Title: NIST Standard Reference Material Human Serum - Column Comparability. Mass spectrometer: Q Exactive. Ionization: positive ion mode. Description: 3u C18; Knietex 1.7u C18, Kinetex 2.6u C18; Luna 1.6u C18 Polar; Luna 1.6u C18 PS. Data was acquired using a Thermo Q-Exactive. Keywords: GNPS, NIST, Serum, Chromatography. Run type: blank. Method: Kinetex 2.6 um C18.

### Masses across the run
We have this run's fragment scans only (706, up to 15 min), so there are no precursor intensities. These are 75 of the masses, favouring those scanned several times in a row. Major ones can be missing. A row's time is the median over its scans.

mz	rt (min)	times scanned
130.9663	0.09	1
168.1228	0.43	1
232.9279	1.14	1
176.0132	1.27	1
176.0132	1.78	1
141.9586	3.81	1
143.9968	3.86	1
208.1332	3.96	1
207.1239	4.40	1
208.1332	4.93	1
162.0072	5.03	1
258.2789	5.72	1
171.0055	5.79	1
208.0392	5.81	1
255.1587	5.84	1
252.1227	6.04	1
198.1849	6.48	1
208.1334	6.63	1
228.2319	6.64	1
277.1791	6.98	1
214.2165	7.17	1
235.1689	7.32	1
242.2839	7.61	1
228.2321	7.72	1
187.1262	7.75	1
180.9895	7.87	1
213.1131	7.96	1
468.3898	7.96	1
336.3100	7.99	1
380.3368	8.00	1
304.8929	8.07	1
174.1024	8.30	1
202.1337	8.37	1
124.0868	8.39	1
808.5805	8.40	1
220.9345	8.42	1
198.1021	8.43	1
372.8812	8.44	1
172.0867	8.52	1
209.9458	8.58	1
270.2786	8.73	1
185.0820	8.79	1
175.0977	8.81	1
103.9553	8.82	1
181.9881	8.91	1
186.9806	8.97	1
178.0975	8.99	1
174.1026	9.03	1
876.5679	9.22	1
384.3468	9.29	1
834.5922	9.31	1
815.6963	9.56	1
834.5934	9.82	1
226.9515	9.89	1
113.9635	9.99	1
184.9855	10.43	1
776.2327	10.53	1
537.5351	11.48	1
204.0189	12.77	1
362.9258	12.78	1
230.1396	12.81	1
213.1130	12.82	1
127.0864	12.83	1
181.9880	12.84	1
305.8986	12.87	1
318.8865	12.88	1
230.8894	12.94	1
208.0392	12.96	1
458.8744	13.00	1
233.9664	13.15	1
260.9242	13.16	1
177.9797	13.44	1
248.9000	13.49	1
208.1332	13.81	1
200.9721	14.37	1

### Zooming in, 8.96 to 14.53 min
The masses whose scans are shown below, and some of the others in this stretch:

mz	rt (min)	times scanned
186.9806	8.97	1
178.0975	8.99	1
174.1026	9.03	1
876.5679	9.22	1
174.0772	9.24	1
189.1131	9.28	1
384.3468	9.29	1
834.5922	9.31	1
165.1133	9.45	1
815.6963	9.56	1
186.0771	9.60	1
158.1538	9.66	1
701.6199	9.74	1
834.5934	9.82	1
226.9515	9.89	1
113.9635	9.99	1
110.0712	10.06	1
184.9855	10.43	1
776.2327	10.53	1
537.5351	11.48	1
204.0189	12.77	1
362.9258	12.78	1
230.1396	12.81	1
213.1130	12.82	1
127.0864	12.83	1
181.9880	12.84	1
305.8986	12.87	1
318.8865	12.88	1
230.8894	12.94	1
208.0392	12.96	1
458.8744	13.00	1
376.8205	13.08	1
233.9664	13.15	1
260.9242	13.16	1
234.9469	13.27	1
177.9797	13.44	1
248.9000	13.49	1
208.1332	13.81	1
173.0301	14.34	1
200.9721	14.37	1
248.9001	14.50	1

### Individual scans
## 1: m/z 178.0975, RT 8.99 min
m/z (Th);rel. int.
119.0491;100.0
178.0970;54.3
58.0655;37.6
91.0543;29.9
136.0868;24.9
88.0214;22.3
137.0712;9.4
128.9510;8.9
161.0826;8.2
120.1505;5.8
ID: C9H12N3O+; most likely C9H11N3O as [M+H]+. No structure assigned.
Assigned peaks: 58.0655 C3H8N+ (C6H4N2O lost); 91.0543 C7H7+ (C2H5N3O lost); 119.0491 C8H7O+ (CH5N3 lost); 136.0868 C7H10N3+ (C2H2O lost); 137.0712 C7H9N2O+ (C2H3N lost); 178.0970 C9H12N3O+ precursor

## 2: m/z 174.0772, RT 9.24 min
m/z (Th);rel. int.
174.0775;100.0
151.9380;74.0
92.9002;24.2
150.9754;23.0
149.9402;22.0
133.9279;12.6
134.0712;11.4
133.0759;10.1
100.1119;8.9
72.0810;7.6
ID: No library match. Formula: undetermined.

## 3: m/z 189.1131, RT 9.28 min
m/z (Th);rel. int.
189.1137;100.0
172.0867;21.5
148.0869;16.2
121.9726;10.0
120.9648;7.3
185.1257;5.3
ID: The ion is C10H13N4+.
Assigned peaks: 148.0869 C8H10N3+ (C2H3N lost); 172.0867 C10H10N3+ (NH3 lost); 189.1137 C10H13N4+ precursor

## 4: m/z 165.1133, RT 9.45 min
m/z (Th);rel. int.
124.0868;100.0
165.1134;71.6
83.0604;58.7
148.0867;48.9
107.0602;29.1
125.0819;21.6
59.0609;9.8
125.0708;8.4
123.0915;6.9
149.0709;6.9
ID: The ion is C8H13N4+.
Assigned peaks: 59.0609 C2H7N2+ (C6H6N2 lost); 83.0604 C4H7N2+ (C4H6N2 lost); 107.0602 C6H7N2+ (C2H6N2 lost); 123.0915 C7H11N2+ (CH2N2 lost); 124.0868 C6H10N3+ (C2H3N lost); 125.0819 C5H9N4+ (C3H4 lost); 148.0867 C8H10N3+ (NH3 lost); 165.1134 C8H13N4+ precursor

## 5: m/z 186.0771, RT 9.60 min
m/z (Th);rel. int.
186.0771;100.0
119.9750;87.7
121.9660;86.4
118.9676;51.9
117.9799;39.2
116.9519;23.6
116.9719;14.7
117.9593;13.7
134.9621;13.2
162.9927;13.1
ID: Likely inorganic or metal-containing ion.

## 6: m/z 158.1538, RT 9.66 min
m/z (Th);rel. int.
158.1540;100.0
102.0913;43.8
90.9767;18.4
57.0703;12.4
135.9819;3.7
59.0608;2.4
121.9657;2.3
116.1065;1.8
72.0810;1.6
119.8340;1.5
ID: C9H20NO+; most likely C9H19NO as [M+H]+. No structure assigned.
Ranked candidates for C9H19NO [M+H]+: 3-methyl-N-(2-methylpropyl)butanamide, CC(C)CNC(=O)CC(C)C (0.04); N,N-dibutylformamide, CCCCN(C=O)CCCC (0.04); N-(2-methylpropyl)pentanamide, CCCCC(=O)NCC(C)C (0.04); something else (0.88)
Assigned peaks: 57.0703 C4H9+ (C5H11NO lost); 102.0913 C5H12NO+ (C4H8 lost); 116.1065 C6H14NO+ (C3H6 lost); 158.1540 C9H20NO+ precursor

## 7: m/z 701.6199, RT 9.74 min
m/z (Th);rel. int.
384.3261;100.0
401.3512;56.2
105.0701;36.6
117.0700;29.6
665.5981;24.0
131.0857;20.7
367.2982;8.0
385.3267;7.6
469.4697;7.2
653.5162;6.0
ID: Tentatively CCCCCCC(O)CCCCCCCCCCC(=O)NCc1cccc(CNC(=O)CCCCCCCCCCC(O)CCCCCC)c1 or a related isomer (C44H80N2O4, [M+H]+).
Assigned peaks: 105.0701 C8H9+; 117.0700 C9H9+; 131.0857 C10H11+; 367.2982 C26H39O+; 384.3261 C26H42NO+; 401.3512 C26H45N2O+; 665.5981 C44H77N2O2+ (2 H2O lost)

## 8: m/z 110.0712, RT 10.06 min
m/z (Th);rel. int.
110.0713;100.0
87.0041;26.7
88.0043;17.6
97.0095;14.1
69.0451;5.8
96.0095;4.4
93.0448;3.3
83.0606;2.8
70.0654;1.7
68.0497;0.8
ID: Ion formula probably C5H8N3+. The call may need more than this one scan.

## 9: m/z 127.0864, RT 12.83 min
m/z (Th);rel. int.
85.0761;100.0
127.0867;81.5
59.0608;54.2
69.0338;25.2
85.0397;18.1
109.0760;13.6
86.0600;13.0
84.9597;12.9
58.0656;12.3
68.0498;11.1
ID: The ion is C6H11N2O+.
Assigned peaks: 58.0656 C3H8N+ (C3H3NO lost); 59.0608 C2H7N2+ (C4H4O lost); 68.0498 C4H6N+ (C2H5NO lost); 69.0338 C4H5O+ (C2H6N2 lost); 85.0397 C3H5N2O+ (C3H6 lost); 85.0761 C4H9N2+ (C2H2O lost); 86.0600 C4H8NO+ (C2H3N lost); 109.0760 C6H9N2+ (H2O lost); 127.0867 C6H11N2O+ precursor

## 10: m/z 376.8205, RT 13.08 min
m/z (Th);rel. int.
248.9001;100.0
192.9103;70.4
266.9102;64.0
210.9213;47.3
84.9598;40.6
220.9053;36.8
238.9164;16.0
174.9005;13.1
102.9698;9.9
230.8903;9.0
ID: Likely inorganic or metal-containing ion.

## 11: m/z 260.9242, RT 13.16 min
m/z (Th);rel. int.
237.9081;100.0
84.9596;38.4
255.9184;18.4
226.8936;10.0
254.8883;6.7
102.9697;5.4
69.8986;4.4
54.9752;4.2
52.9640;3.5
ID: Likely inorganic or metal-containing ion.

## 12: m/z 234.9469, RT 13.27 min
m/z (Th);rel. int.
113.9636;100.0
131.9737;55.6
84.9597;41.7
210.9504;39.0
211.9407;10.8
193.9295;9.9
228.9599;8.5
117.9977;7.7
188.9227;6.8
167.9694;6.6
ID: Likely inorganic or metal-containing ion.

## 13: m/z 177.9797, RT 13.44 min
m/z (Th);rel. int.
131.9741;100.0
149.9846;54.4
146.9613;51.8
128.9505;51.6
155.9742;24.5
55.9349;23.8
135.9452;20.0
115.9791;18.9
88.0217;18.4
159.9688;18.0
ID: Likely inorganic or metal-containing ion.

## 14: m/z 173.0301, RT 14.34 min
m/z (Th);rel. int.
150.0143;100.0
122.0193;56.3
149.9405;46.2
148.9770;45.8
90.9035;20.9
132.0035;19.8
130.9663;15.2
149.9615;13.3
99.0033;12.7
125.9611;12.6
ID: Likely inorganic or metal-containing ion.

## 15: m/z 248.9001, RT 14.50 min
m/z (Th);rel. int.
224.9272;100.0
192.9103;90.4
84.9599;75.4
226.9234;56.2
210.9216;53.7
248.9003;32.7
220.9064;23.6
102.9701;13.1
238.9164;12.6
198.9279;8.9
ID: Likely inorganic or metal-containing ion.

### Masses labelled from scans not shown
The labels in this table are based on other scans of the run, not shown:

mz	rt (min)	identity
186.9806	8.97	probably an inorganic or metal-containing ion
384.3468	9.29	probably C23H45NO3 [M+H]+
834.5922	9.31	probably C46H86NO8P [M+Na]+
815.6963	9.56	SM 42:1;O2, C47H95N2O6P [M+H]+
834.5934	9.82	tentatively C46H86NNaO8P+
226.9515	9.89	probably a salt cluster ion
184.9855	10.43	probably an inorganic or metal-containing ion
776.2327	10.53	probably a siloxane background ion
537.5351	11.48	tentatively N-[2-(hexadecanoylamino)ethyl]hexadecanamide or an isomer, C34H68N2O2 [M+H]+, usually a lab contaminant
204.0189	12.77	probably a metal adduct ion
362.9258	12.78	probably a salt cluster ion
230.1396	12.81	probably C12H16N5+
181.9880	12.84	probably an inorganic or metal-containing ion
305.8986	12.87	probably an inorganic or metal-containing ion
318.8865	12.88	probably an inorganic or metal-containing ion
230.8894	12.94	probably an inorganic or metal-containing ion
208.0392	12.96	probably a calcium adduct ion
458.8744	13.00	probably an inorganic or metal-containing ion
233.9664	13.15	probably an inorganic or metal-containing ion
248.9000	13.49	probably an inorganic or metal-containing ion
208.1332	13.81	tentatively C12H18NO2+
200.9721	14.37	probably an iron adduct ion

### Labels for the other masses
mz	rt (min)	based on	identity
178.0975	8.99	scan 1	probably C9H11N3O [M+H]+
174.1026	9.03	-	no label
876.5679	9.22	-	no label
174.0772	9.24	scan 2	no label
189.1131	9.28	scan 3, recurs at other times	C10H13N4+ (perhaps background, or a peak's tail)
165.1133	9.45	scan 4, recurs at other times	C8H13N4+ (perhaps background, or a peak's tail)
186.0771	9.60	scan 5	probably an inorganic or metal-containing ion
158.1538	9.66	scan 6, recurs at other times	probably C9H19NO [M+H]+ (perhaps background, or a peak's tail)
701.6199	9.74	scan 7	tentatively CCCCCCC(O)CCCCCCCCCCC(=O)NCc1cccc(CNC(=O)CCCCCCCCCCC(O)CCCCCC)c1 or an isomer, C44H80N2O4 [M+H]+, usually a lab contaminant
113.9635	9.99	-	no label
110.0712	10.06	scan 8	tentatively C5H8N3+
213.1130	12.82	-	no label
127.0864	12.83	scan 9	C6H11N2O+
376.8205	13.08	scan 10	probably an inorganic or metal-containing ion
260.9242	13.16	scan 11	probably an inorganic or metal-containing ion
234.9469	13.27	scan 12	probably an inorganic or metal-containing ion
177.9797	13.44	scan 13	probably an inorganic or metal-containing ion
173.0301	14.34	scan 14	probably an inorganic or metal-containing ion
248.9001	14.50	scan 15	probably an inorganic or metal-containing ion